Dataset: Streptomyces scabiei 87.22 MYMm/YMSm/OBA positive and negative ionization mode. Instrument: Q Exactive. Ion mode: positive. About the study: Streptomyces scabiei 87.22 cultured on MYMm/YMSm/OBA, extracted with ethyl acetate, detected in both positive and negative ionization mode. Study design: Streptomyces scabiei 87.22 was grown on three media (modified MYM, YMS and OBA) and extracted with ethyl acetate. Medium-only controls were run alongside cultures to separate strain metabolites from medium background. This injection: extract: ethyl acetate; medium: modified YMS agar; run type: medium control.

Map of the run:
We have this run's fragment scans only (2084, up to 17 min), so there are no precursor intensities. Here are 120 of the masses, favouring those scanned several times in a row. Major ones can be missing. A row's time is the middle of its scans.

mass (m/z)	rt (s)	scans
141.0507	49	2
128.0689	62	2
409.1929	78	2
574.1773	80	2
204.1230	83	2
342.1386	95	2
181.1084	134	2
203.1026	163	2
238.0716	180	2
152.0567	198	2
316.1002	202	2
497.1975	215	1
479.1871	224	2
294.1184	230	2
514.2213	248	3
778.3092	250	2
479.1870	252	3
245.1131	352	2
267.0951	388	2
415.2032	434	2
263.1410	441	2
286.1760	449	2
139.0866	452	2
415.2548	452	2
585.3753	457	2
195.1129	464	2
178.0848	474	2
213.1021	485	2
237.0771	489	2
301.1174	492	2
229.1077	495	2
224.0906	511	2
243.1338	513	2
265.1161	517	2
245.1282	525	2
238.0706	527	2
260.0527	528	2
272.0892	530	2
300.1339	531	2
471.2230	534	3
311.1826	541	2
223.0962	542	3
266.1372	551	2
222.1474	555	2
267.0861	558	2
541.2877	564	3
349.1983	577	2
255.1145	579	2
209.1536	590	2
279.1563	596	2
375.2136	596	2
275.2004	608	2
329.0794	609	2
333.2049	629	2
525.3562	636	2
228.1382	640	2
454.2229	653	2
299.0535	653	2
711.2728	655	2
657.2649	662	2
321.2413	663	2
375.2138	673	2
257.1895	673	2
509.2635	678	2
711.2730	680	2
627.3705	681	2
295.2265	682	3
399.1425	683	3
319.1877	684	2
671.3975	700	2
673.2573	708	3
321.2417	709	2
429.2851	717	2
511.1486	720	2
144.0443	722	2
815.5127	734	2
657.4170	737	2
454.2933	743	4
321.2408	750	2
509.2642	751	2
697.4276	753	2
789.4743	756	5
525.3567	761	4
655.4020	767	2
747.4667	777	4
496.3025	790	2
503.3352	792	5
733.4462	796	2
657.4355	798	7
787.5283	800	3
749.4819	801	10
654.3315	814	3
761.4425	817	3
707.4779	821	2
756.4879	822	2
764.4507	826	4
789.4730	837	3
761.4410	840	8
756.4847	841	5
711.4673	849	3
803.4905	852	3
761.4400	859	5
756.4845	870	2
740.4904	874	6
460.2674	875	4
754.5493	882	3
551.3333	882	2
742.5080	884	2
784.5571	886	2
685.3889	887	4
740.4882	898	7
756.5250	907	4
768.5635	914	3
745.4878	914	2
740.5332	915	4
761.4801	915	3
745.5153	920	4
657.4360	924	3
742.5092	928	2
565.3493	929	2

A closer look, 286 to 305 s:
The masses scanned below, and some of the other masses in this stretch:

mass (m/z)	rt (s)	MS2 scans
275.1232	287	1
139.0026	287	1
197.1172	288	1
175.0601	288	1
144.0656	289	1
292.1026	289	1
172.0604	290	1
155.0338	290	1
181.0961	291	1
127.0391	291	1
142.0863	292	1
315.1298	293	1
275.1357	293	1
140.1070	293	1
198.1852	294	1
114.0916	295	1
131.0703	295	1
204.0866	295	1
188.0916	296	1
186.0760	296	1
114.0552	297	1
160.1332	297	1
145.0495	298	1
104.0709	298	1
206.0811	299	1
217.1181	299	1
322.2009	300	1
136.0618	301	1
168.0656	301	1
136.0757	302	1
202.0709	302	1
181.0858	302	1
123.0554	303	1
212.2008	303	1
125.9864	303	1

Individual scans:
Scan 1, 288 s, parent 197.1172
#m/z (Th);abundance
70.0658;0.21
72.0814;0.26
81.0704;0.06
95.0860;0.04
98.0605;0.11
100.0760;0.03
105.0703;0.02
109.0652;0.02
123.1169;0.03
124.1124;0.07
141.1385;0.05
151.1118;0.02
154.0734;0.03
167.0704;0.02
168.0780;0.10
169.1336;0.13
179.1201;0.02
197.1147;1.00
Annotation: Neutral losses: C2H2O3 to 123.1169. By mass alone: 151.1118 C10H15O+, 124.1124 C8H14N+, 123.1169 C9H15+, 109.0652 C7H9O+, 105.0703 C8H9+, 95.0860 C7H11+, 81.0704 C6H9+. No formula scored well. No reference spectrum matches.

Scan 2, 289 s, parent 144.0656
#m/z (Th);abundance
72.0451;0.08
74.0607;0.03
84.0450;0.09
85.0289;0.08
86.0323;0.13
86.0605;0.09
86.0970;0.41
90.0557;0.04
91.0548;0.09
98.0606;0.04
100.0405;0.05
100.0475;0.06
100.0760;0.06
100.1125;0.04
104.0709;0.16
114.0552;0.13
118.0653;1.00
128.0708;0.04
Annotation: Tentative composition C6H10NO3+. This scan alone may not settle the call. Some main peaks are unassigned, so the spectrum may be mixed.

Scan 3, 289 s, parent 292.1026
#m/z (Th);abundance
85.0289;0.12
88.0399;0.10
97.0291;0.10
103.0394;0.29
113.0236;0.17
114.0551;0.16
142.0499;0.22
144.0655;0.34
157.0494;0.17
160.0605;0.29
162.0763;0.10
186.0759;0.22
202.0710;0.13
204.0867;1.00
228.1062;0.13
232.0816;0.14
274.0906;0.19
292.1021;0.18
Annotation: The ion is C11H18NO8+.
Peaks:
  292.1021: C11H18NO8+ (precursor)
  232.0816: C9H14NO6+ (C2H4O2 lost)
  204.0867: C8H14NO5+ (C3H4O3 lost)
  202.0710: C8H12NO5+ (C3H6O3 lost)
  186.0759: C8H12NO4+ (C3H6O4 lost)
  162.0763: C6H12NO4+ (C5H6O4 lost)
  160.0605: C6H10NO4+ (C5H8O4 lost)
  157.0494: C7H9O4+ (C4H9NO4 lost)
  144.0655: C6H10NO3+ (C5H8O5 lost)
  142.0499: C6H8NO3+ (C5H10O5 lost)
  114.0551: C5H8NO2+ (C6H10O6 lost)
  113.0236: C5H5O3+ (C6H13NO5 lost)
  103.0394: C4H7O3+ (C7H11NO5 lost)
  97.0291: C5H5O2+ (C6H13NO6 lost)
  88.0399: C3H6NO2+
  85.0289: C4H5O2+

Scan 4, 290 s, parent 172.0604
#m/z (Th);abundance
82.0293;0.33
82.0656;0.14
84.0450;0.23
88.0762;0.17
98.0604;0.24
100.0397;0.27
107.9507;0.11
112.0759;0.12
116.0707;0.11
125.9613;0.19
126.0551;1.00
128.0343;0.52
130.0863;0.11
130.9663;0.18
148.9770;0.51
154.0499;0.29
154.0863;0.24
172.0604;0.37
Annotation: The ion is C7H10NO4+.
Peaks:
  172.0604: C7H10NO4+ (precursor)
  154.0499: C7H8NO3+ (H2O lost)
  128.0343: C5H6NO3+ (C2H4O lost)
  126.0551: C6H8NO2+ (CH2O2 lost)
  116.0707: C5H10NO2+ (C2O2 lost)
  100.0397: C4H6NO2+ (C3H4O2 lost)
  98.0604: C5H8NO+ (C2H2O3 lost)
  88.0762: C4H10NO+ (C3O3 lost)
  84.0450: C4H6NO+ (C3H4O3 lost)
  82.0656: C5H8N+ (C2H2O4 lost)
  82.0293: C4H4NO+ (C3H6O3 lost)

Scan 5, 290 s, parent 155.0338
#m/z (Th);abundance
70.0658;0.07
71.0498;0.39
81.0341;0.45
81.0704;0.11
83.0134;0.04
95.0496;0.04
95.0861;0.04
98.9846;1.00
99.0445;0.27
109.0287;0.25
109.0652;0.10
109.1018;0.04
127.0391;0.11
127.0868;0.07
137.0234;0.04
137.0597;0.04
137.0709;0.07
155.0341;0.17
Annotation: Likely formula C7H6O4 ([M+H]+, ion C7H7O4+).
Peaks:
  155.0341: C7H7O4+ (precursor)
  127.0391: C6H7O3+ (CO lost)
  109.0287: C6H5O2+ (CH2O2 lost)
  99.0445: C5H7O2+ (C2O2 lost)
  83.0134: C4H3O2+ (C3H4O2 lost)
  81.0341: C5H5O+ (C2H2O3 lost)
  71.0498: C4H7O+ (C3O3 lost)

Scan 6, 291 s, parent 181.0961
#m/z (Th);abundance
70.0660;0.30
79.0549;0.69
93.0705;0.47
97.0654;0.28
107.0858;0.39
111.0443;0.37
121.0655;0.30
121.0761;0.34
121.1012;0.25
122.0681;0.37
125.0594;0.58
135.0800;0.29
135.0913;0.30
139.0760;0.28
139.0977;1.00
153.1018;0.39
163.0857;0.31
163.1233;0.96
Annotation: Neutral losses: H2O to 163.0857, CO to 153.1018, CH2O2 to 135.0913, C2H4O2 to 121.0761. By mass alone: 139.0977 C6H11N4+, 139.0760 C8H11O2+, 125.0594 C7H9O2+, 121.0761 C7H9N2+, 111.0443 C6H7O2+, 107.0858 C8H11+, 97.0654 C6H9O+, 93.0705 C7H9+. No formula scored well. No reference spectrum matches.

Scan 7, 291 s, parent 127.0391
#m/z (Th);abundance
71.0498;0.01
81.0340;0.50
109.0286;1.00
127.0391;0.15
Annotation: The ion is C6H7O3+.
Peaks:
  127.0391: C6H7O3+ (precursor)
  109.0286: C6H5O2+ (H2O lost)
  81.0340: C5H5O+ (CH2O2 lost)

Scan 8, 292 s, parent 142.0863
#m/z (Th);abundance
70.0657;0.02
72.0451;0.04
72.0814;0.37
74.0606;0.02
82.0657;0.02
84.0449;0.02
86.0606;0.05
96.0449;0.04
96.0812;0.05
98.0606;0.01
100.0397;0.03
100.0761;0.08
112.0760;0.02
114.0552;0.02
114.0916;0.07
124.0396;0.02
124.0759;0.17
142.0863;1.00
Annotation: The ion is C7H12NO2+.
Peaks:
  142.0863: C7H12NO2+ (precursor)
  124.0759: C7H10NO+ (H2O lost)
  114.0916: C6H12NO+ (CO lost)
  114.0552: C5H8NO2+ (C2H4 lost)
  112.0760: C6H10NO+ (CH2O lost)
  100.0761: C5H10NO+ (C2H2O lost)
  100.0397: C4H6NO2+ (C3H6 lost)
  98.0606: C5H8NO+ (C2H4O lost)
  96.0812: C6H10N+ (CH2O2 lost)
  96.0449: C5H6NO+ (C2H6O lost)
  86.0606: C4H8NO+ (C3H4O lost)
  84.0449: C4H6NO+ (C3H6O lost)
  82.0657: C5H8N+ (C2H4O2 lost)
  74.0606: C3H8NO+ (C4H4O lost)
  72.0814: C4H10N+ (C3H2O2 lost)
  72.0451: C3H6NO+ (C4H6O lost)
  70.0657: C4H8N+ (C3H4O2 lost)

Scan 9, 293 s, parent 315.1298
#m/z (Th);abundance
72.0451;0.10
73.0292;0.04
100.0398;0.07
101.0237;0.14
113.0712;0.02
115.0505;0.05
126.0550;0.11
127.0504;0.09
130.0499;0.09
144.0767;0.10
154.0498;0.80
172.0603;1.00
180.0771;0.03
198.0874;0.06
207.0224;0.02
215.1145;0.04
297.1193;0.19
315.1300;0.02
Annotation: Likely formula C12H18N4O6 ([M+H]+, ion C12H19N4O6+).
Peaks:
  315.1300: C12H19N4O6+ (precursor)
  297.1193: C12H17N4O5+ (H2O lost)
  215.1145: C8H15N4O3+ (C4H4O3 lost)
  198.0874: C8H12N3O3+ (C4H7NO3 lost)
  172.0603: C7H10NO4+ (C5H9N3O2 lost)
  154.0498: C7H8NO3+ (C5H11N3O3 lost)
  144.0767: C5H10N3O2+ (C7H9NO4 lost)
  130.0499: C5H8NO3+ (C7H11N3O3 lost)
  127.0504: C5H7N2O2+ (C7H12N2O4 lost)
  126.0550: C6H8NO2+ (C6H11N3O4 lost)
  115.0505: C4H7N2O2+
  101.0237: C4H5O3+
  100.0398: C4H6NO2+
  72.0451: C3H6NO+

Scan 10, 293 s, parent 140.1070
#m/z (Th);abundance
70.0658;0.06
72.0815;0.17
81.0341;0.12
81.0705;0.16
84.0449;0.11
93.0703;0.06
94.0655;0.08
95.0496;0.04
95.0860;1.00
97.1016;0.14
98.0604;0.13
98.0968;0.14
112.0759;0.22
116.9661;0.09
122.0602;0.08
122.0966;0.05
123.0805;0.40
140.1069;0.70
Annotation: The ion is C8H14NO+.
Peaks:
  140.1069: C8H14NO+ (precursor)
  123.0805: C8H11O+ (NH3 lost)
  122.0966: C8H12N+ (H2O lost)
  112.0759: C6H10NO+ (C2H4 lost)
  98.0968: C6H12N+ (C2H2O lost)
  98.0604: C5H8NO+ (C3H6 lost)
  97.1016: C7H13+ (HNCO lost)
  95.0860: C7H11+ (CH3NO lost)
  95.0496: C6H7O+ (C2H7N lost)
  94.0655: C6H8N+ (C2H6O lost)
  93.0703: C7H9+ (CH5NO lost)
  84.0449: C4H6NO+ (C4H8 lost)
  81.0705: C6H9+ (C2H5NO lost)
  81.0341: C5H5O+ (C3H9N lost)
  72.0815: C4H10N+ (C4H4O lost)
  70.0658: C4H8N+ (C4H6O lost)

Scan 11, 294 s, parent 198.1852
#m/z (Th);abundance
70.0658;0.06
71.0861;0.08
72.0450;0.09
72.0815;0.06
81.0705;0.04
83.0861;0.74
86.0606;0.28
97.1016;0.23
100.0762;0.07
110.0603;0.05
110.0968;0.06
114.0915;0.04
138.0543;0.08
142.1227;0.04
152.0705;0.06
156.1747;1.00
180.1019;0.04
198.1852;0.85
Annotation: Likely formula C12H23NO ([M+H]+, ion C12H24NO+).
Peaks:
  198.1852: C12H24NO+ (precursor)
  156.1747: C10H22N+ (C2H2O lost)
  114.0915: C6H12NO+ (C6H12 lost)
  110.0968: C7H12N+ (C5H12O lost)
  100.0762: C5H10NO+ (C7H14 lost)
  97.1016: C7H13+ (C5H11NO lost)
  86.0606: C4H8NO+ (C8H16 lost)
  83.0861: C6H11+ (C6H13NO lost)
  81.0705: C6H9+ (C6H15NO lost)
  72.0815: C4H10N+ (C8H14O lost)
  72.0450: C3H6NO+ (C9H18 lost)
  71.0861: C5H11+ (C7H13NO lost)
  70.0658: C4H8N+ (C8H16O lost)

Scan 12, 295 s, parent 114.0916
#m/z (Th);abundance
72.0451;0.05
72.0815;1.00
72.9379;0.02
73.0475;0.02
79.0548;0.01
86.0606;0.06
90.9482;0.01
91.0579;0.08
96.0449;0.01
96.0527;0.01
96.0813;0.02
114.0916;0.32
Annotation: Likely formula C6H11NO ([M+H]+, ion C6H12NO+).
Peaks:
  114.0916: C6H12NO+ (precursor)
  86.0606: C4H8NO+ (C2H4 lost)
  72.0815: C4H10N+ (C2H2O lost)
  72.0451: C3H6NO+ (C3H6 lost)

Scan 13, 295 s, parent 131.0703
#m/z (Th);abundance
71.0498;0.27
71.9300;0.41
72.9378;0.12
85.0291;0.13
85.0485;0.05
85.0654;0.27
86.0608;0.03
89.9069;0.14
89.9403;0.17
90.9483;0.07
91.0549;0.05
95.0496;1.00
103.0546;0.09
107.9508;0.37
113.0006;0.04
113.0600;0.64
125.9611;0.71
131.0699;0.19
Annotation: Likely formula C6H10O3 ([M+H]+, ion C6H11O3+).
Peaks:
  131.0699: C6H11O3+ (precursor)
  113.0600: C6H9O2+ (H2O lost)
  95.0496: C6H7O+ (2 H2O lost)
  85.0654: C5H9O+ (CH2O2 lost)
  85.0291: C4H5O2+ (C2H6O lost)
  71.0498: C4H7O+ (C2H4O2 lost)

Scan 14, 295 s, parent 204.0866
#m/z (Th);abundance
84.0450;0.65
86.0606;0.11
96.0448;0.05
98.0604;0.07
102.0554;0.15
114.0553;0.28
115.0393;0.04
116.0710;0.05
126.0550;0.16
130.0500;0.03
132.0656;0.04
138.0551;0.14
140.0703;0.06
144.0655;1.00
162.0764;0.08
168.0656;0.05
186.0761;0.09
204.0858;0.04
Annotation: Likely formula C8H13NO5 ([M+H]+, ion C8H14NO5+).
Chance of each structure for C8H13NO5 [M+H]+:
  11% N2-Acetyl-aminoadipate, CC(=O)NC(CCCC(=O)O)C(=O)O
  89% other
Peaks:
  204.0858: C8H14NO5+ (precursor)
  186.0761: C8H12NO4+ (H2O lost)
  168.0656: C8H10NO3+ (2 H2O lost)
  162.0764: C6H12NO4+ (C2H2O lost)
  144.0655: C6H10NO3+ (C2H4O2 lost)
  140.0703: C7H10NO2+ (CH2O2 + H2O lost)
  138.0551: C7H8NO2+
  132.0656: C5H10NO3+ (C3H4O2 lost)
  126.0550: C6H8NO2+ (C2H6O3 lost)
  116.0710: C5H10NO2+ (C3H4O3 lost)
  114.0553: C5H8NO2+ (C3H6O3 lost)
  102.0554: C4H8NO2+ (C4H6O3 lost)
  98.0604: C5H8NO+ (C3H6O4 lost)
  96.0448: C5H6NO+ (C3H8O4 lost)
  86.0606: C4H8NO+ (C4H6O4 lost)
  84.0450: C4H6NO+ (C4H8O4 lost)

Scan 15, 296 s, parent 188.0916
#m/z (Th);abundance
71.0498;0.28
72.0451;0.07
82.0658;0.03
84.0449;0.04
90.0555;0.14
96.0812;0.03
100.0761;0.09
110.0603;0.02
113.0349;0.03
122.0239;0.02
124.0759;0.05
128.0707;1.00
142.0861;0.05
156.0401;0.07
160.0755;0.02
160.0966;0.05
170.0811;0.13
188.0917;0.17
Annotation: Likely formula C8H13NO4 ([M+H]+, ion C8H14NO4+).
Peaks:
  188.0917: C8H14NO4+ (precursor)
  170.0811: C8H12NO3+ (H2O lost)
  160.0966: C7H14NO3+ (CO lost)
  142.0861: C7H12NO2+ (CH2O2 lost)
  128.0707: C6H10NO2+ (C2H4O2 lost)
  124.0759: C7H10NO+ (CH2O2 + H2O lost)
  100.0761: C5H10NO+ (C3H4O3 lost)
  90.0555: C3H8NO2+ (C5H6O2 lost)
  72.0451: C3H6NO+ (C5H8O3 lost)
  71.0498: C4H7O+ (C4H7NO3 lost)

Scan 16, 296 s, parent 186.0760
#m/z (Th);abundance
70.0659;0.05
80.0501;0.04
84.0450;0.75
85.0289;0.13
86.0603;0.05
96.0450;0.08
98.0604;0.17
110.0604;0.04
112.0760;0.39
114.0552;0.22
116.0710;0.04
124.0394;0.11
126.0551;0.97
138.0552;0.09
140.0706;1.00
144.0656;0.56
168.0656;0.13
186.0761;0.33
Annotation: The ion is C8H12NO4+.
Peaks:
  186.0761: C8H12NO4+ (precursor)
  168.0656: C8H10NO3+ (H2O lost)
  144.0656: C6H10NO3+ (C2H2O lost)
  140.0706: C7H10NO2+ (CH2O2 lost)
  138.0552: C7H8NO2+ (CH4O2 lost)
  126.0551: C6H8NO2+ (C2H4O2 lost)
  124.0394: C6H6NO2+ (C2H6O2 lost)
  116.0710: C5H10NO2+ (C3H2O2 lost)
  114.0552: C5H8NO2+ (C3H4O2 lost)
  112.0760: C6H10NO+ (C2H2O3 lost)
  110.0604: C6H8NO+ (C2H4O3 lost)
  98.0604: C5H8NO+ (C3H4O3 lost)
  96.0450: C5H6NO+ (C3H6O3 lost)
  86.0603: C4H8NO+ (C4H4O3 lost)
  85.0289: C4H5O2+ (C4H7NO2 lost)
  84.0450: C4H6NO+ (C4H6O3 lost)
  70.0659: C4H8N+ (C4H4O4 lost)

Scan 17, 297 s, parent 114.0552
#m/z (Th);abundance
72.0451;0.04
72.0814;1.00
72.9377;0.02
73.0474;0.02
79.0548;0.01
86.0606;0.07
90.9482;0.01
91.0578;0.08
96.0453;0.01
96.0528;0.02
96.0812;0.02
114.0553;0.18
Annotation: Tentative composition C5H8NO2+. Some main peaks are unassigned, so the spectrum may be mixed.

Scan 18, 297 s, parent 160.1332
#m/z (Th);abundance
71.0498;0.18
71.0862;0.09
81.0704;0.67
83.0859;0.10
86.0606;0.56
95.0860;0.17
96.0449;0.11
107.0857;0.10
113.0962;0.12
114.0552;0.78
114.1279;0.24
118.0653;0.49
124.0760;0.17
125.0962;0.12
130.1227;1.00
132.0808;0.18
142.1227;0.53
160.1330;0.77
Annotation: The ion is C8H18NO2+.
Peaks:
  160.1330: C8H18NO2+ (precursor)
  142.1227: C8H16NO+ (H2O lost)
  130.1227: C7H16NO+ (CH2O lost)
  125.0962: C8H13O+ (H2O + NH3 lost)
  114.1279: C7H16N+ (CH2O2 lost)
  113.0962: C7H13O+ (CH5NO lost)
  107.0857: C8H11+ (2 H2O + NH3 lost)
  95.0860: C7H11+
  86.0606: C4H8NO+ (C4H10O lost)
  83.0859: C6H11+ (C2H7NO2 lost)
  81.0704: C6H9+
  71.0862: C5H11+ (C3H7NO2 lost)
  71.0498: C4H7O+ (C4H11NO lost)

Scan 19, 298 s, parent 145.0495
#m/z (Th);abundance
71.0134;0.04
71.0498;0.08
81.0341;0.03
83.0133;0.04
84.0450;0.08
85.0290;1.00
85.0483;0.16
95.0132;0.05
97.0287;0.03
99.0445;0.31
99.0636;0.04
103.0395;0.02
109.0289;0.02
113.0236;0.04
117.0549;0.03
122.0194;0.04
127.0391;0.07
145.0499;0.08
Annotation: The ion is C6H9O4+.
Peaks:
  145.0499: C6H9O4+ (precursor)
  127.0391: C6H7O3+ (H2O lost)
  99.0445: C5H7O2+ (CH2O2 lost)
  95.0132: C5H3O2+
  85.0290: C4H5O2+ (C2H4O2 lost)
  83.0133: C4H3O2+ (C2H6O2 lost)
  71.0498: C4H7O+ (C2H2O3 lost)
  71.0134: C3H3O2+ (C3H6O2 lost)

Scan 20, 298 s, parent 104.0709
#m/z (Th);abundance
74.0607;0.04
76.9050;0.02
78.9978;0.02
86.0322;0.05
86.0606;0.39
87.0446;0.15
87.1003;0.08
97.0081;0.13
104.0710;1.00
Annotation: The ion is C4H10NO2+. May be an in-source fragment.
Peaks:
  104.0710: C4H10NO2+ (precursor)
  87.0446: C4H7O2+ (NH3 lost)
  86.0606: C4H8NO+ (H2O lost)
  74.0607: C3H8NO+ (CH2O lost)

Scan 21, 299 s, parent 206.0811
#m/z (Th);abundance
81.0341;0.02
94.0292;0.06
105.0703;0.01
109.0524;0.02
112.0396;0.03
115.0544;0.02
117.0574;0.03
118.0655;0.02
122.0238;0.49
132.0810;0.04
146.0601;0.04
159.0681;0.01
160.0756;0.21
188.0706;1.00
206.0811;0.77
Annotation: Likely formula C11H11NO3 ([M+H]+, ion C11H12NO3+).
Chance of each structure for C11H11NO3 [M+H]+:
  14% C#CCCC(=O)Nc1c(O)cccc1O (in silico)
  5% 3-[(4-hydroxyanilino)methylidene]oxolan-2-one, O=C1OCCC1=CNc1ccc(O)cc1
  81% other
Peaks:
  206.0811: C11H12NO3+ (precursor)
  188.0706: C11H10NO2+ (H2O lost)
  160.0756: C10H10NO+ (CH2O2 lost)
  122.0238: C6H4NO2+ (C5H8O lost)
  94.0292: C5H4NO+ (C6H8O2 lost)

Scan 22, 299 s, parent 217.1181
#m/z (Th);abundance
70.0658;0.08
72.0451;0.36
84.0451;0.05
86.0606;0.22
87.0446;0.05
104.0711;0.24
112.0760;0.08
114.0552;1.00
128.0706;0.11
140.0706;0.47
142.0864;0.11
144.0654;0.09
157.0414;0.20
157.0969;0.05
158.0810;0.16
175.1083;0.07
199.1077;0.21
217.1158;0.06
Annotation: Likely formula C9H16N2O4 ([M+H]+, ion C9H17N2O4+).
Chance of each structure for C9H16N2O4 [M+H]+:
  16% 4-(3-acetamidopropanoylamino)butanoic acid, CC(=O)NCCC(=O)NCCCC(=O)O (in silico)
  5% 4-(2-acetamidopropanoylamino)butanoic acid, CC(=O)NC(C)C(=O)NCCCC(=O)O
  79% other
Peaks:
  199.1077: C9H15N2O3+ (H2O lost)
  175.1083: C7H15N2O3+ (C2H2O lost)
  158.0810: C7H12NO3+ (C2H5NO lost)
  157.0969: C7H13N2O2+ (C2H4O2 lost)
  144.0654: C6H10NO3+ (C3H7NO lost)
  142.0864: C7H12NO2+ (C2H5NO2 lost)
  140.0706: C7H10NO2+ (C2H7NO2 lost)
  128.0706: C6H10NO2+ (C3H7NO2 lost)
  114.0552: C5H8NO2+ (C4H9NO2 lost)
  112.0760: C6H10NO+ (C3H7NO3 lost)
  104.0711: C4H10NO2+ (C5H7NO2 lost)
  87.0446: C4H7O2+ (C5H10N2O2 lost)
  86.0606: C4H8NO+ (C5H9NO3 lost)
  84.0451: C4H6NO+ (C5H11NO3 lost)
  72.0451: C3H6NO+ (C6H11NO3 lost)
  70.0658: C4H8N+ (C5H9NO4 lost)

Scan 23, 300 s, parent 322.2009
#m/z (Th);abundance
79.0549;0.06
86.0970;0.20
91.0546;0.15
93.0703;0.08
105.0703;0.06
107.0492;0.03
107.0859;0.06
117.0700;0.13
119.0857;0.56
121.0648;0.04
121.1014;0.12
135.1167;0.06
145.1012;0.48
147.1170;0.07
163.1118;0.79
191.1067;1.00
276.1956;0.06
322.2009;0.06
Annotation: CFA-L-isoleucine, C18H27NO4, [M+H]+, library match (level 2). SMILES CCC1C=C(C(=O)NC(C(=O)O)C(C)CC)C2CCC(=O)C2C1 The spectrum does not separate it from CCC1CC2C(=O)CCC2C(C(=O)N=C(C(=O)O)C(C)CC)C1. Compound class: Carboxylic acids and derivatives.
Peaks:
  322.2009: C18H28NO4+ (precursor)
  276.1956: C17H26NO2+ (CH2O2 lost)
  191.1067: C12H15O2+ (C6H13NO2 lost)
  163.1118: C11H15O+ (C7H13NO3 lost)
  147.1170: C11H15+ (C7H13NO4 lost)
  145.1012: C11H13+ (C7H15NO4 lost)
  135.1167: C10H15+ (C8H13NO4 lost)
  121.1014: C9H13+
  121.0648: C8H9O+
  119.0857: C9H11+
  117.0700: C9H9+
  107.0859: C8H11+
  107.0492: C7H7O+
  105.0703: C8H9+
  93.0703: C7H9+
  91.0546: C7H7+
  86.0970: C5H12N+
  79.0549: C6H7+

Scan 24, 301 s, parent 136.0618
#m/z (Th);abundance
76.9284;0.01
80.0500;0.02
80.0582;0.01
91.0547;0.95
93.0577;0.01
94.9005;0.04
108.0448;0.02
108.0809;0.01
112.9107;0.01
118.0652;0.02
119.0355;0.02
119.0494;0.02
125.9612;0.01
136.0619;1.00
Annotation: The ion is C5H6N5+.

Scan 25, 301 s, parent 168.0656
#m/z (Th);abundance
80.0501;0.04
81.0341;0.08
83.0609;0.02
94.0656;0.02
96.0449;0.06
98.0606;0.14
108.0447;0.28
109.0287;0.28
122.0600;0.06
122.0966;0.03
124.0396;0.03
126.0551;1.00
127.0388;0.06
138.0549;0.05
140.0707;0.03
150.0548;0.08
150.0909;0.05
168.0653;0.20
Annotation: The ion is C8H10NO3+.
Peaks:
  168.0653: C8H10NO3+ (precursor)
  150.0548: C8H8NO2+ (H2O lost)
  138.0549: C7H8NO2+ (CH2O lost)
  127.0388: C6H7O3+ (C2H3N lost)
  126.0551: C6H8NO2+ (C2H2O lost)
  122.0600: C7H8NO+ (CH2O2 lost)
  109.0287: C6H5O2+ (C2H5NO lost)
  108.0447: C6H6NO+ (C2H4O2 lost)
  98.0606: C5H8NO+ (C3H2O2 lost)
  96.0449: C5H6NO+ (C3H4O2 lost)
  81.0341: C5H5O+ (C3H5NO2 lost)

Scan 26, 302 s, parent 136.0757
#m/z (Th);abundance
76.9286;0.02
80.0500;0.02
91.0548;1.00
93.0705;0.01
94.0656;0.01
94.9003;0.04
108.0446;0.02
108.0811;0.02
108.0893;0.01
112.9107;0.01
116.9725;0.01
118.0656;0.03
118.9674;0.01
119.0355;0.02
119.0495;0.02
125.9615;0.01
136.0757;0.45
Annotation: The ion is C8H10NO+. Class: Benzene and substituted derivatives.
Peaks:
  136.0757: C8H10NO+ (precursor)
  91.0548: C7H7+ (CH3NO lost)

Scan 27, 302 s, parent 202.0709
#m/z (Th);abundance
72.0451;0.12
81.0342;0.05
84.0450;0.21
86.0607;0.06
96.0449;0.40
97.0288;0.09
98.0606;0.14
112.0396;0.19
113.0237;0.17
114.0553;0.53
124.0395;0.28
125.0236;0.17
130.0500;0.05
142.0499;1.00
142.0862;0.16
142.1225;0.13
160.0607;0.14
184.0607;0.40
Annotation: The ion is C8H12NO5+.
Chance of each structure:
  22% CC(=O)NC1C(=O)OC(CO)C(O)C1O as [M+H-H2O]+
  12% CC(=O)NC1=CC(O)C(CO)OC1=O as [M+H]+
  5% CC(=O)NC1C2OCC(O2)C2OC12O as [M+H]+
  61% other
Peaks:
  184.0607: C8H10NO4+ (H2O lost)
  160.0607: C6H10NO4+ (C2H2O lost)
  142.0499: C6H8NO3+ (C2H4O2 lost)
  130.0500: C5H8NO3+ (C3H4O2 lost)
  125.0236: C6H5O3+ (C2H7NO2 lost)
  124.0395: C6H6NO2+ (C2H6O3 lost)
  114.0553: C5H8NO2+ (C3H4O3 lost)
  113.0237: C5H5O3+ (C3H7NO2 lost)
  112.0396: C5H6NO2+ (C3H6O3 lost)
  98.0606: C5H8NO+ (C3H4O4 lost)
  97.0288: C5H5O2+ (C3H7NO3 lost)
  96.0449: C5H6NO+ (C3H6O4 lost)
  86.0607: C4H8NO+ (C4H4O4 lost)
  84.0450: C4H6NO+ (C4H6O4 lost)
  81.0342: C5H5O+ (C3H7NO4 lost)
  72.0451: C3H6NO+ (C5H6O4 lost)

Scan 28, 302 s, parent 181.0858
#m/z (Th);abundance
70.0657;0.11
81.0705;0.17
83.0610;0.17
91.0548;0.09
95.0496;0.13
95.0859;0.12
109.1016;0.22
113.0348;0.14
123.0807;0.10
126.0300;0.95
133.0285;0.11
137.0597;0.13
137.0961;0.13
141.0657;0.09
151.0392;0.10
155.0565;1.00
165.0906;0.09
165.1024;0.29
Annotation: Neutral losses: CO2 to 137.0961, C3H2O3 to 95.0859. By mass alone: 141.0657 C6H9N2O2+, 137.0961 C9H13O+, 123.0807 C8H11O+, 113.0348 C4H5N2O2+, 109.1016 C8H13+, 95.0859 C7H11+, 95.0496 C6H7O+, 91.0548 C7H7+, 81.0705 C6H9+, 70.0657 C4H8N+. No formula scored well. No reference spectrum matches.

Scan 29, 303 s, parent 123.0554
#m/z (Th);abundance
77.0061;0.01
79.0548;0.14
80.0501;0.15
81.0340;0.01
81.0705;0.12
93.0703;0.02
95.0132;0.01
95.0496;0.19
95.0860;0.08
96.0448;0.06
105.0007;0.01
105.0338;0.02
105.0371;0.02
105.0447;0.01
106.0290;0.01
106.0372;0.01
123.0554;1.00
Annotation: Likely formula C6H6N2O ([M+H]+, ion C6H7N2O+).

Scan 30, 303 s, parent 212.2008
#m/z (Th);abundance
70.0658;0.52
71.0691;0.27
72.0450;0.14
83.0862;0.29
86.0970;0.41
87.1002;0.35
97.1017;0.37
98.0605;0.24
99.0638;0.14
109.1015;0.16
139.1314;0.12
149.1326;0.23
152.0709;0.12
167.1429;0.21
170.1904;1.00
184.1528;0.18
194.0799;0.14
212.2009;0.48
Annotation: Likely formula C13H25NO ([M+H]+, ion C13H26NO+).
Peaks:
  212.2009: C13H26NO+ (precursor)
  170.1904: C11H24N+ (C2H2O lost)
  167.1429: C11H19O+ (C2H7N lost)
  149.1326: C11H17+
  109.1015: C8H13+ (C5H13NO lost)
  98.0605: C5H8NO+ (C8H18 lost)
  97.1017: C7H13+ (C6H13NO lost)
  86.0970: C5H12N+ (C8H14O lost)
  83.0862: C6H11+ (C7H15NO lost)
  72.0450: C3H6NO+ (C10H20 lost)
  70.0658: C4H8N+ (C9H18O lost)

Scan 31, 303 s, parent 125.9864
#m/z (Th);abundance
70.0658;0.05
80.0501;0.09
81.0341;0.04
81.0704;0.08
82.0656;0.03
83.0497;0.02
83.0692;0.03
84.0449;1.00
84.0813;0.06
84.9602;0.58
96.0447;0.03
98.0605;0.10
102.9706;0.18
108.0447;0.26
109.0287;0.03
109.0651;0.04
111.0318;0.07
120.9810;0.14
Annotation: No formula scored well. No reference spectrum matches.

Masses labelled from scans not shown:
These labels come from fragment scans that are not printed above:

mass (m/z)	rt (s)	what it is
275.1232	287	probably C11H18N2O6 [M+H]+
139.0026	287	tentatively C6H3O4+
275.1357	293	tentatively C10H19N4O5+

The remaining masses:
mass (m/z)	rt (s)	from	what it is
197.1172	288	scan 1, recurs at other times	not assigned (perhaps background, or a peak's tail)
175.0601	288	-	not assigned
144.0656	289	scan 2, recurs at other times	tentatively C6H10NO3+ (the spectrum may be mixed) (perhaps background, or a peak's tail)
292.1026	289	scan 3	C11H18NO8+
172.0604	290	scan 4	C7H10NO4+
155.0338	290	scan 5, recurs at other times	probably C7H6O4 [M+H]+ (perhaps background, or a peak's tail)
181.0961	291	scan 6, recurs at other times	not assigned (perhaps background, or a peak's tail)
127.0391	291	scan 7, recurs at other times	C6H7O3+ (perhaps background, or a peak's tail)
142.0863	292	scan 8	C7H12NO2+
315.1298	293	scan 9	probably C12H18N4O6 [M+H]+
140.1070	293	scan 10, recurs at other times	C8H14NO+ (perhaps background, or a peak's tail)
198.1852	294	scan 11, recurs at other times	probably C12H23NO [M+H]+ (perhaps background, or a peak's tail)
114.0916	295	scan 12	probably C6H11NO [M+H]+
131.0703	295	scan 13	probably C6H10O3 [M+H]+
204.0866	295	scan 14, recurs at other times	probably C8H13NO5 [M+H]+ (perhaps background, or a peak's tail)
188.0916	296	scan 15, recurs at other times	probably C8H13NO4 [M+H]+ (perhaps background, or a peak's tail)
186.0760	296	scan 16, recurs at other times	C8H12NO4+ (perhaps background, or a peak's tail)
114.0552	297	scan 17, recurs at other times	tentatively C5H8NO2+ (the spectrum may be mixed) (perhaps background, or a peak's tail)
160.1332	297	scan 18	C8H18NO2+
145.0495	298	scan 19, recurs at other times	C6H9O4+ (perhaps background, or a peak's tail)
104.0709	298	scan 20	C4H10NO2+
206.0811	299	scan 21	probably C11H11NO3 [M+H]+
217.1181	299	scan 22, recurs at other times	probably C9H16N2O4 [M+H]+ (perhaps background, or a peak's tail)
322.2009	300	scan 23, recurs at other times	putatively CFA-L-isoleucine or an isomer, C18H27NO4 [M+H]+ (perhaps background, or a peak's tail)
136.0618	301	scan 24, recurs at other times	probably C5H6N5+ (perhaps background, or a peak's tail)
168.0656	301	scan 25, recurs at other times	C8H10NO3+ (perhaps background, or a peak's tail)
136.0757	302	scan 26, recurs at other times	C8H10NO+ (perhaps background, or a peak's tail)
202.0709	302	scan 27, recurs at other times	C8H12NO5+ (perhaps background, or a peak's tail)
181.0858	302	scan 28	not assigned
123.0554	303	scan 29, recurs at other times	probably C6H6N2O [M+H]+ (perhaps background, or a peak's tail)
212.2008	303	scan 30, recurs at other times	probably C13H25NO [M+H]+ (perhaps background, or a peak's tail)
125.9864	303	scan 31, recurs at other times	not assigned (perhaps background, or a peak's tail)